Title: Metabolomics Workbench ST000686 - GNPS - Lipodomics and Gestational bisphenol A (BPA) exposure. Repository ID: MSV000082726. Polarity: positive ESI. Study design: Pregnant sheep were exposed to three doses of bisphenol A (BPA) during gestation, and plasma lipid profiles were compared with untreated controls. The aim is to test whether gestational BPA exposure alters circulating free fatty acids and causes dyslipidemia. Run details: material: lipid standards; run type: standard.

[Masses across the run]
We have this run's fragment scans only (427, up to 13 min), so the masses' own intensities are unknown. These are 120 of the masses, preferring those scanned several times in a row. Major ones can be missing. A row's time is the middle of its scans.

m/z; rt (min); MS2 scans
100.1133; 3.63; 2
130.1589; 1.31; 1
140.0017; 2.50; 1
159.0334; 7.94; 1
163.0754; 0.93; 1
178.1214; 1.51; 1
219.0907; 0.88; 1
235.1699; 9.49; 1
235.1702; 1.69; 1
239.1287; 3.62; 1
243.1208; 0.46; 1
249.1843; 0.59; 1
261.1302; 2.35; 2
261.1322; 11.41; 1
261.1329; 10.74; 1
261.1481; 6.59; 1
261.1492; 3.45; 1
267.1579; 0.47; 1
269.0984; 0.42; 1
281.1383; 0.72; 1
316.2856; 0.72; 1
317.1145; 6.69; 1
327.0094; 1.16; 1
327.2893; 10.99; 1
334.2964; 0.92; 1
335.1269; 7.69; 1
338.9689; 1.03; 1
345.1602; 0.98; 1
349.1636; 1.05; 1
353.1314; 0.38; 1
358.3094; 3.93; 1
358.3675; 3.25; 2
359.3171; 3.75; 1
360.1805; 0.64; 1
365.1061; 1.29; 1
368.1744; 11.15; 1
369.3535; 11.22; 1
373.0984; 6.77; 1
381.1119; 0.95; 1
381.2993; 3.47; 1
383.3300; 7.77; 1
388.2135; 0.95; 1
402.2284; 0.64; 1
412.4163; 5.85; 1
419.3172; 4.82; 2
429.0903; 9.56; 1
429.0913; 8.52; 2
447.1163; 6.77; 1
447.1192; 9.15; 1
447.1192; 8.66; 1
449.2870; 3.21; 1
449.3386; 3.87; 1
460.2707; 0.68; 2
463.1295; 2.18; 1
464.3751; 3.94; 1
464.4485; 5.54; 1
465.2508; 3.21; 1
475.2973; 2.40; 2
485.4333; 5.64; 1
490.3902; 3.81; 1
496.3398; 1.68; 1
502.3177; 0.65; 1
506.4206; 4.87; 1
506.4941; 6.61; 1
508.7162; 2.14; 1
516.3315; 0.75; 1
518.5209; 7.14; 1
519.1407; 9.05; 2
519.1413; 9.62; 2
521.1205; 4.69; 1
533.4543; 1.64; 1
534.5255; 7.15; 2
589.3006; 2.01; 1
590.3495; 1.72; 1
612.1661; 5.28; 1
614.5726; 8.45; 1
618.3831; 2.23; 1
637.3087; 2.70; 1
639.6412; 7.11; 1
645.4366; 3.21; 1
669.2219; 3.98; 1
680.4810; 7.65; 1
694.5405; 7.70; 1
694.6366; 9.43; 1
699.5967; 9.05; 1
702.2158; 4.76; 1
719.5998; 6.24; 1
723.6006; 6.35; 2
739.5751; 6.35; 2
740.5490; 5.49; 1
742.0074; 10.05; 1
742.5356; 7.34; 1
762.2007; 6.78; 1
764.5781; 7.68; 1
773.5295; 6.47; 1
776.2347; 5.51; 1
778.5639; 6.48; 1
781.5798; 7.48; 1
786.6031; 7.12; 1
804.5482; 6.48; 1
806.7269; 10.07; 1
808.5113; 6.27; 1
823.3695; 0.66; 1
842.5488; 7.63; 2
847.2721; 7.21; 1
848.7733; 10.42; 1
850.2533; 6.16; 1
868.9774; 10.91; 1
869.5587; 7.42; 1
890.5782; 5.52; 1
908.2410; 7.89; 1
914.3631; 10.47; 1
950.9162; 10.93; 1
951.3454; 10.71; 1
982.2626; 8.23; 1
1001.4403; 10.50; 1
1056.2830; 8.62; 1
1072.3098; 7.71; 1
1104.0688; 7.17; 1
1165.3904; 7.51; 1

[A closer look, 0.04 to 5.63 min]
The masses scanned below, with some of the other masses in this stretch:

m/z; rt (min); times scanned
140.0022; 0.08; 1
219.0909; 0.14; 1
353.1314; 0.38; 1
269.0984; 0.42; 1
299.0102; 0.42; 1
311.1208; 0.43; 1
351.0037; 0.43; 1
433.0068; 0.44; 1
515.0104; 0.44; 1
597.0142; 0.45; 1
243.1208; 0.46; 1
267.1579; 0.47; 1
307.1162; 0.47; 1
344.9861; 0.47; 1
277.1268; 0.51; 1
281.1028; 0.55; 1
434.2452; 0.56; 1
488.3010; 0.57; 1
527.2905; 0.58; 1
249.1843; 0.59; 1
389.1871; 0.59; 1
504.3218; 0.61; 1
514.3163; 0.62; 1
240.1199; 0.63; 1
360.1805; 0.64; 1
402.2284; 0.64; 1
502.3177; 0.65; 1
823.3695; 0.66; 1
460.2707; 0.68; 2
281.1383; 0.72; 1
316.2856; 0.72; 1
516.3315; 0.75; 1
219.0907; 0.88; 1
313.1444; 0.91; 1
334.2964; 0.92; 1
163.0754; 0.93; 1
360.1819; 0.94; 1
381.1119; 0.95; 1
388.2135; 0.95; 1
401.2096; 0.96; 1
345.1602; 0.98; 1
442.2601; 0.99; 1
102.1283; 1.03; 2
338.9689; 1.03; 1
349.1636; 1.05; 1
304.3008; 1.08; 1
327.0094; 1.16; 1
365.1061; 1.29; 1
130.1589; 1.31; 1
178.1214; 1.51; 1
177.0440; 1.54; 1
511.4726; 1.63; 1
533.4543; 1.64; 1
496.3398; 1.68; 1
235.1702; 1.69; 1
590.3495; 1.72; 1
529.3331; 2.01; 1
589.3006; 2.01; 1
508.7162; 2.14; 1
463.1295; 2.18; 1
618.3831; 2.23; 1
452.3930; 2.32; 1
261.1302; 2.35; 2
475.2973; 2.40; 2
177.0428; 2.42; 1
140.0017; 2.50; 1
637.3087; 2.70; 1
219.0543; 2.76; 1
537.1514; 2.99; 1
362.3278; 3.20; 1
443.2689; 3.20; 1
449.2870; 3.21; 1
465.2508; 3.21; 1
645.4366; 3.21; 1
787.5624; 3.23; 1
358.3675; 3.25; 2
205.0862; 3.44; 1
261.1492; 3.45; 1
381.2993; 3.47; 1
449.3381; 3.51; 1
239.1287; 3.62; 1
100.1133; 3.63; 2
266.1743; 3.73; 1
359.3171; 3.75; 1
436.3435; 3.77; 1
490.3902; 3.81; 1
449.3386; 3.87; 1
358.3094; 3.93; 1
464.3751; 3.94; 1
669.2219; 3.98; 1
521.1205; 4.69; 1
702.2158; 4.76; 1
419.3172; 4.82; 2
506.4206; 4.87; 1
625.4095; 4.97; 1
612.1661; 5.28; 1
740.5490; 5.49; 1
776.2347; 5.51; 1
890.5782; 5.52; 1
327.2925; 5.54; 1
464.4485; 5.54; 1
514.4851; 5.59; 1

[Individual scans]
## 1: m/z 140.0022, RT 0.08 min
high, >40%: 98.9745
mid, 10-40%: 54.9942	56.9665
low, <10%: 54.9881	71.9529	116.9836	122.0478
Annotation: Likely inorganic or metal-containing ion.

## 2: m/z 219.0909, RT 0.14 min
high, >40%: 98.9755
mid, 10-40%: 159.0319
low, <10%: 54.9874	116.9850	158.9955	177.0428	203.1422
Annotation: Likely metal adduct ion.

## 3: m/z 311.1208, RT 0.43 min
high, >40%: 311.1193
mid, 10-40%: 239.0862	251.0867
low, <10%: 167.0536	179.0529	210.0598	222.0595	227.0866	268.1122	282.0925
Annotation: Tentative composition C8H16N8NaO4+.
Chance of each structure for C8H16N8O4 [M+Na]+:
- O=C1NCNC(=O)NCNC(=O)NCNC(=O)NCN1 (in silico) (0.17)
- something else (0.83)
Annotated peaks:
- 210.0598 C5H9N5NaO3+
- 222.0595 C6H9N5NaO3+
- 239.0862 C6H12N6NaO3+
- 251.0867 C7H12N6NaO3+
- 268.1122 C7H15N7NaO3+
- 282.0925 C7H13N7NaO4+
- 311.1193 precursor

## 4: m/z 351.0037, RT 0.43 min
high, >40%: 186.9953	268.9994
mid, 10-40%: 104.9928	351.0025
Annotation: Probably not a sample metabolite as such: salt cluster ion, C8H12O8Na5+.

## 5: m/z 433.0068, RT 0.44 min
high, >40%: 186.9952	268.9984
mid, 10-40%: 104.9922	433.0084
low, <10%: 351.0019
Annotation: Probably not a sample metabolite as such: salt cluster ion, C10H15O10Na6+.

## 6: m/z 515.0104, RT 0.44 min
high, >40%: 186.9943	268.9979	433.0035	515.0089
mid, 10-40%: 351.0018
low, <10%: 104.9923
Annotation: Probably not a sample metabolite as such: salt cluster ion, C12H18O12Na7+.

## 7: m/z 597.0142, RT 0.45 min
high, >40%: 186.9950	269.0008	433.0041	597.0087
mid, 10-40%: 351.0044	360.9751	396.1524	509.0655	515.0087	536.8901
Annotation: Probably not a sample metabolite as such: salt cluster ion, C14H21O14Na8+.

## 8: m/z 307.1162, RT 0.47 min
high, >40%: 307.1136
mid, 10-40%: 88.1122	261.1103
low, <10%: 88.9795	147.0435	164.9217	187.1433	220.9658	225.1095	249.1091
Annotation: Tentative composition C14H20NaO6+.

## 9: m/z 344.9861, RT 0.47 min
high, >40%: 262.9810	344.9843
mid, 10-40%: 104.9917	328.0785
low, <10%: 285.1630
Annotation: Formula candidates: C11H9N2O7S2+, score 0.13. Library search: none.

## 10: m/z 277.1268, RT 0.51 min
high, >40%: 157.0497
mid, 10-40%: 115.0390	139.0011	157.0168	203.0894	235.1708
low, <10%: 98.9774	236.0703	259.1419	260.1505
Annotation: Low-mass fragments fit 115.0390 C5H7O3+. No confident formula. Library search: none.

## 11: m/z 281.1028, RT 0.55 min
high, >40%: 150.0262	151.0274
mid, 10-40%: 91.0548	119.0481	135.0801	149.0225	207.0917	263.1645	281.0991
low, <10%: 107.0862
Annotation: Losses from the precursor: C6H10O5 to 119.0481. Low-mass fragments fit 107.0862 C8H11+, 91.0548 C7H7+. No confident formula. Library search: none.

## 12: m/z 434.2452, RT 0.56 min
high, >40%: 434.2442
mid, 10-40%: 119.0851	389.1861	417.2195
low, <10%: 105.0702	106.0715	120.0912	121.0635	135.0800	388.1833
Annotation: Tentative composition C26H32N3O3+.
Annotated peaks:
- 105.0702 C8H9+
- 119.0851 C9H11+
- 135.0800 C9H11O+
- 389.1861 C24H25N2O3+
- 417.2195 C26H29N2O3+
- 434.2442 precursor

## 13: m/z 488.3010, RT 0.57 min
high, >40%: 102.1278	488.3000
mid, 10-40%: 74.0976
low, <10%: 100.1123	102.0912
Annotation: Formula candidates: C28H42NO6+, score 0.57. Under C28H42NO6+: assigned product ions: 102.1278 C6H16N+, 102.0912 C5H12NO+, 100.1123 C6H14N+, 74.0976 C4H12N+. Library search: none.

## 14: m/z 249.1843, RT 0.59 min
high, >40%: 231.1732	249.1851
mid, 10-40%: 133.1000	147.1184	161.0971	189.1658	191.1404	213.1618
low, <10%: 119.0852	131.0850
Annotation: Likely formula C16H24O2 ([M+H]+, ion C16H25O2+).
Annotated peaks:
- 119.0852 C9H11+
- 131.0850 C10H11+
- 133.1000 C10H13+
- 161.0971 C11H13O+
- 231.1732 C16H23O+
- 249.1851 precursor

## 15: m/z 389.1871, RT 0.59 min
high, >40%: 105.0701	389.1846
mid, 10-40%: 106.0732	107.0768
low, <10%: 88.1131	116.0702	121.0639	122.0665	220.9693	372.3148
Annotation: Low-mass fragments fit 116.0702 C5H10NO2+, 105.0701 C8H9+, 88.1131 C5H14N+. No confident formula. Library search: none.

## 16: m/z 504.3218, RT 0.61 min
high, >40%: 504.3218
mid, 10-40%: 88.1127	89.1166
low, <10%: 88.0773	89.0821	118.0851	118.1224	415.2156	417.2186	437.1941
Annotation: Low-mass fragments fit 118.1224 C6H16NO+, 118.0851 C5H12NO2+, 88.1127 C5H14N+. No confident formula. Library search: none.

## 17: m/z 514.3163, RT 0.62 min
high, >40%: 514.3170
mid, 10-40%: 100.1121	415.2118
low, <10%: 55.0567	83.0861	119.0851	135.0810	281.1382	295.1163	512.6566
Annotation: Low-mass fragments fit 100.1121 C6H14N+, 83.0861 C6H11+. Formula candidates: C30H44NO6+, score 0.29. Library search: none.

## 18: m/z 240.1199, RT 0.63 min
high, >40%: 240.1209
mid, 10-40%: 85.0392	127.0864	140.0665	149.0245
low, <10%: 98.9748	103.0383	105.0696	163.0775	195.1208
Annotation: Low-mass fragments fit 103.0383 C4H7O3+. No confident formula. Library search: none.

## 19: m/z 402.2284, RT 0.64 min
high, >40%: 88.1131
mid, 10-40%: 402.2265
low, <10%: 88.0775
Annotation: Low-mass fragments fit 88.1131 C5H14N+. Formula candidates: C23H32NO5+, score 0.24; C20H36NO5S+, score 0.10. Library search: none.

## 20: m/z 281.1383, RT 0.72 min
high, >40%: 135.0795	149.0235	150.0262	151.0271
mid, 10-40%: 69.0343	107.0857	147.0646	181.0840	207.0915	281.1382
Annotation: Likely formula C15H20O5 ([M+H]+, ion C15H21O5+).

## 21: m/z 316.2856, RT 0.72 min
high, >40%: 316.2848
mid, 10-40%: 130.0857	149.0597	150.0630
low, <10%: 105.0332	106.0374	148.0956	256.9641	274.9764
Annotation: Tentative composition C18H38NO3+.

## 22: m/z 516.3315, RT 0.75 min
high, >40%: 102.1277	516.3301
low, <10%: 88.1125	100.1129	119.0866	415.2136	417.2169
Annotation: Low-mass fragments fit 119.0866 C9H11+, 102.1277 C6H16N+, 100.1129 C6H14N+. Formula candidates: C30H46NO6+, score 0.31. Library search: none.

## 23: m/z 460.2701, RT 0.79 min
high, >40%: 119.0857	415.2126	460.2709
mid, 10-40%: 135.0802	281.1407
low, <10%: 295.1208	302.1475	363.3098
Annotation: Tentative composition C26H38NO6+.
Annotated peaks:
- 119.0857 C9H11+
- 135.0802 C9H11O+
- 415.2126 C24H31O6+
- 460.2709 precursor

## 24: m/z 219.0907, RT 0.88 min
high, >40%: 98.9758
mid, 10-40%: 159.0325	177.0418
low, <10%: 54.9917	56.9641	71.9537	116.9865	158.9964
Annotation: Likely metal adduct ion.

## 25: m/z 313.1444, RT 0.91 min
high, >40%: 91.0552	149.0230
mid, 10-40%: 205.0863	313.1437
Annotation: Likely Benzyl butyl phthalate, CCCCOC(=O)c1ccccc1C(=O)OCc1ccccc1 or a close isomer (C19H20O4, [M+H]+). Class: Benzene and substituted derivatives.
Annotated peaks:
- 91.0552 C7H7+
- 149.0230 C8H5O3+
- 205.0863 C12H13O3+
- 313.1437 precursor

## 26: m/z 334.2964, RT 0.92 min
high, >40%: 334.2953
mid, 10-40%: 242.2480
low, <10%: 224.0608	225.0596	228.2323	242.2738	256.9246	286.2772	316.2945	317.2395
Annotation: Likely formula C18H39NO4 ([M+H]+, ion C18H40NO4+). A better scan would help confirm this.
Chance of each structure for C18H39NO4 [M+H]+:
- CCCCCCCCCCCC[N+]([O-])(CCO)CCOCCO (in silico) (0.11)
- 3-[2,3-dihydroxypropyl(dodecyl)amino]propane-1,2-diol, CCCCCCCCCCCCN(CC(O)CO)CC(O)CO (0.10)
- something else (0.79)
Annotated peaks:
- 228.2323 C14H30NO+
- 242.2480 C15H32NO+
- 334.2953 precursor

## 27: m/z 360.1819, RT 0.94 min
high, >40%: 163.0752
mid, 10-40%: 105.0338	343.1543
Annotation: [M+NH4]+ of C20H22O5; a weak lead is Di(propylene glycol) dibenzoate, CC(COCC(C)OC(=O)c1ccccc1)OC(=O)c1ccccc1 or something close to it.
Chance of each structure for C20H22O5 [M+NH4]+:
- Di(propylene glycol) dibenzoate, CC(COCC(C)OC(=O)c1ccccc1)OC(=O)c1ccccc1 (0.29)
- 2-(2-benzoyloxypropoxy)propyl benzoate, CC(COC(=O)c1ccccc1)OCC(C)OC(=O)c1ccccc1 (0.10)
- 2-(1-benzoyloxypropan-2-yloxy)propyl benzoate, CC(COC(=O)c1ccccc1)OC(C)COC(=O)c1ccccc1 (0.08)
- 3-(3-benzoyloxypropoxy)propyl benzoate, O=C(OCCCOCCCOC(=O)c1ccccc1)c1ccccc1 (0.07)
- something else (0.46)
Annotated peaks:
- 105.0338 C7H5O+
- 163.0752 C10H11O2+
- 343.1543 C20H23O5+

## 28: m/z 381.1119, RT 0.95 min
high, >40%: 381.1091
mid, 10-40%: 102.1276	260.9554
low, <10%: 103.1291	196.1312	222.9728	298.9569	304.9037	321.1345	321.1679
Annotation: Elutes with scan 27, and together they fit one molecule, C20H22O5, as [M+NH4]+ there and [M+K]+ here. So this ion is probably C20H22KO5+.

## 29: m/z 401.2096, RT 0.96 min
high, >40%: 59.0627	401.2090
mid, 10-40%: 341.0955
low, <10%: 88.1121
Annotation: Tentative composition C22H29N2O5+. This ion alone may not settle the call. Much of the strong signal is not assigned to this ion.

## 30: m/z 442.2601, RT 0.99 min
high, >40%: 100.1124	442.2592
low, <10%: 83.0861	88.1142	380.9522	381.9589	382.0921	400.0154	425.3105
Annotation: Low-mass fragments fit 100.1124 C6H14N+. Formula candidates: C26H36NO5+, score 0.15. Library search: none.

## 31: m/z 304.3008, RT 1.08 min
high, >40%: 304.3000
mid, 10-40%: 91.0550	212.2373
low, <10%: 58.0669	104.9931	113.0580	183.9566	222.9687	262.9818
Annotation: Ion formula C21H38N+; adduct and structure open. Class: Benzene and substituted derivatives. A better scan would help confirm this.
Annotated peaks:
- 91.0550 C7H7+
- 212.2373 C14H30N+
- 304.3000 precursor

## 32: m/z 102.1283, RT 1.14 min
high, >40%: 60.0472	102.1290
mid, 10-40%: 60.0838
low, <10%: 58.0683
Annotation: Tentative composition C6H16N+. Much of the strong signal is not assigned to this ion.

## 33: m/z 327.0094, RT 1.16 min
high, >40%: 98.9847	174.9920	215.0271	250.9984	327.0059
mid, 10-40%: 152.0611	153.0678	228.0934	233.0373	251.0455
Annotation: Likely formula C9H18Cl3O4P ([M+H]+, ion C9H19Cl3O4P+).

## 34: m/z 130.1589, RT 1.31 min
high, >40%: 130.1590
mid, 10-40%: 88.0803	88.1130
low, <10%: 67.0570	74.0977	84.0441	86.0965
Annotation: Tentative composition C8H20N+. This spectrum alone may not be enough to confirm it.
Annotated peaks:
- 74.0977 C4H12N+
- 86.0965 C5H12N+
- 88.1130 C5H14N+
- 130.1590 precursor

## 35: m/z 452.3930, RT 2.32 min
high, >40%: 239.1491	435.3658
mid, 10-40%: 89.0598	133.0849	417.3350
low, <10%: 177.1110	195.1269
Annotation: Losses from the precursor: NH3 to 435.3658. Low-mass fragments fit 89.0598 C4H9O2+. No confident formula. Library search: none.

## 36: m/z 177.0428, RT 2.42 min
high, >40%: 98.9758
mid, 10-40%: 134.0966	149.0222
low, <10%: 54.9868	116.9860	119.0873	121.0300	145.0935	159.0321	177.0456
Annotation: Probably not a sample metabolite as such: calcium adduct ion, CaC5H13O4+. A better scan would help confirm this.

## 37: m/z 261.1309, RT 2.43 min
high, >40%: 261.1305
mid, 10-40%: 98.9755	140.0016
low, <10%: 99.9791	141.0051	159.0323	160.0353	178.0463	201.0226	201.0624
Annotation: Probably not a sample metabolite as such: calcium adduct ion, CaC10H25N2OS+.

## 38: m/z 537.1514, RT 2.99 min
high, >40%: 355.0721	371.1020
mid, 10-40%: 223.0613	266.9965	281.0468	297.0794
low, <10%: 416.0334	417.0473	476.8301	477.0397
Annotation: Likely siloxane background ion.

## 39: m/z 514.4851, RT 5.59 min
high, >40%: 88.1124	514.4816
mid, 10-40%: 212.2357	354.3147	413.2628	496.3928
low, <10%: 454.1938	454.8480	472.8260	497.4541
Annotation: Tentative composition C31H64NO4+.
Annotated peaks:
- 212.2357 C14H30N+
- 497.4541 C31H61O4+
- 514.4816 precursor

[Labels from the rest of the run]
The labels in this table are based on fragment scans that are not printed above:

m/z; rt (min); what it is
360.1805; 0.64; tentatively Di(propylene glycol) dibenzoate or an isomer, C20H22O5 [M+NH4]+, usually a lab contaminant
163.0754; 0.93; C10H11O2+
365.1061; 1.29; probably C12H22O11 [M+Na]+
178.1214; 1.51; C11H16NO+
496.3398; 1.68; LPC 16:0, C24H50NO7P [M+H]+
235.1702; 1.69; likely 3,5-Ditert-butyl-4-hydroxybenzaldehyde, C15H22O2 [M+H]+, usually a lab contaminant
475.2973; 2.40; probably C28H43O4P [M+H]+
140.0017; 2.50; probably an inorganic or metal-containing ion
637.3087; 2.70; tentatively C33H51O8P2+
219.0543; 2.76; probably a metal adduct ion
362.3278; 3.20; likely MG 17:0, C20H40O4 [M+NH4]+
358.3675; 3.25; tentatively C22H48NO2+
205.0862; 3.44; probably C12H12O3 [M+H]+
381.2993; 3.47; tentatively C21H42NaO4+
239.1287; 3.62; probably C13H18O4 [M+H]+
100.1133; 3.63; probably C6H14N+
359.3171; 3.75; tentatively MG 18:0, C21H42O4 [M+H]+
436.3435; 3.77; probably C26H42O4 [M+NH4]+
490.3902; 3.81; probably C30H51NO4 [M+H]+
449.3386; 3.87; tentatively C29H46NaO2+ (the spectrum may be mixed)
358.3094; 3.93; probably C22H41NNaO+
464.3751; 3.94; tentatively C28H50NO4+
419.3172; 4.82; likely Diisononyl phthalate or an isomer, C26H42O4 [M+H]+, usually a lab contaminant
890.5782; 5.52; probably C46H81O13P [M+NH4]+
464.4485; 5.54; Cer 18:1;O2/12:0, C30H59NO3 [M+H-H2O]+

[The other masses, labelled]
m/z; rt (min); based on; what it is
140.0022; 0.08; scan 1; probably an inorganic or metal-containing ion
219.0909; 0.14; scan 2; probably a metal adduct ion
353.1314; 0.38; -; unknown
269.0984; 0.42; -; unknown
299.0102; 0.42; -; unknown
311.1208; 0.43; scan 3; tentatively C8H16N8NaO4+
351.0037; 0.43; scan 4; probably a salt cluster ion
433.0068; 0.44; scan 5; probably a salt cluster ion
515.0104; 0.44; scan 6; probably a salt cluster ion
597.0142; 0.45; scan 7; probably a salt cluster ion
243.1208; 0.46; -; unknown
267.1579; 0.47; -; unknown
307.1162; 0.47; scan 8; tentatively C14H20NaO6+
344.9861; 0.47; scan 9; unknown
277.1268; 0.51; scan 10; unknown
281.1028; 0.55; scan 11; unknown
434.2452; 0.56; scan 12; tentatively C26H32N3O3+
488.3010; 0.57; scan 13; unknown
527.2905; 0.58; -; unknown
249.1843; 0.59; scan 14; probably C16H24O2 [M+H]+
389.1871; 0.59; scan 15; unknown
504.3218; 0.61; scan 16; unknown
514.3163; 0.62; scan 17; unknown
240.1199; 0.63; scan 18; unknown
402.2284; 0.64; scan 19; unknown
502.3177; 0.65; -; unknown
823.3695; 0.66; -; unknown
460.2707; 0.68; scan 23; tentatively C26H38NO6+
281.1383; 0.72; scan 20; probably C15H20O5 [M+H]+
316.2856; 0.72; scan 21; tentatively C18H38NO3+
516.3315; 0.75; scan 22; unknown
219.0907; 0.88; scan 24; probably a metal adduct ion
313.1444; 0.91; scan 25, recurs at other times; likely Benzyl butyl phthalate or an isomer, C19H20O4 [M+H]+, usually a lab contaminant (perhaps background, or a peak's tail)
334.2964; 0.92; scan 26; probably C18H39NO4 [M+H]+
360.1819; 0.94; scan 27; tentatively Di(propylene glycol) dibenzoate or an isomer, C20H22O5 [M+NH4]+, usually a lab contaminant
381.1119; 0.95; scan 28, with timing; probably [M+K]+ of the molecule that gives 360.1819 (tentatively Di(propylene glycol) dibenzoate or an isomer), usually a lab contaminant
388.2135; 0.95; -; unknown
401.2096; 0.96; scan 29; tentatively C22H29N2O5+ (the spectrum may be mixed)
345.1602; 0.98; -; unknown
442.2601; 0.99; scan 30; unknown
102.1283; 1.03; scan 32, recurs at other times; tentatively C6H16N+ (the spectrum may be mixed) (perhaps background, or a peak's tail)
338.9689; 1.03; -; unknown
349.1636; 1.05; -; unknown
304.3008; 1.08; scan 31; probably C21H38N+
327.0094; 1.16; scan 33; probably C9H18Cl3O4P [M+H]+
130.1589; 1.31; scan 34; tentatively C8H20N+
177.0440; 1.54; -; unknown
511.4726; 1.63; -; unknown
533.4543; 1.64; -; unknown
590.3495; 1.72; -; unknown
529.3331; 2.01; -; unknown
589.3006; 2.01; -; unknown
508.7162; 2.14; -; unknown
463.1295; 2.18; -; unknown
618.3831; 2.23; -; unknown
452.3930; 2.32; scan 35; unknown
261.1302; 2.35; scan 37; probably a calcium adduct ion
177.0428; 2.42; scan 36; probably a calcium adduct ion
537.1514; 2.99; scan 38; probably a siloxane background ion
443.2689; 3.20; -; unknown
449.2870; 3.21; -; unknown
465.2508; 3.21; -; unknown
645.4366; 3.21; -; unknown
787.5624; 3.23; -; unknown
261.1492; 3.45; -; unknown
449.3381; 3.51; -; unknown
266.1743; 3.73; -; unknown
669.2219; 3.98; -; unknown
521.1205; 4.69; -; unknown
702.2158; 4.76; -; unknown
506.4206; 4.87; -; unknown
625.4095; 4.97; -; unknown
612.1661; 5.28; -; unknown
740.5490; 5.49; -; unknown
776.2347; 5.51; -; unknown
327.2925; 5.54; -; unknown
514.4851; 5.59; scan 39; tentatively C31H64NO4+

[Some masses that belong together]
- At 0.94 min, 2 masses probably come from one molecule, tentatively Di(propylene glycol) dibenzoate or an isomer (C20H22O5), usually a lab contaminant: 360.1819 [M+NH4]+ and 381.1119 [M+K]+.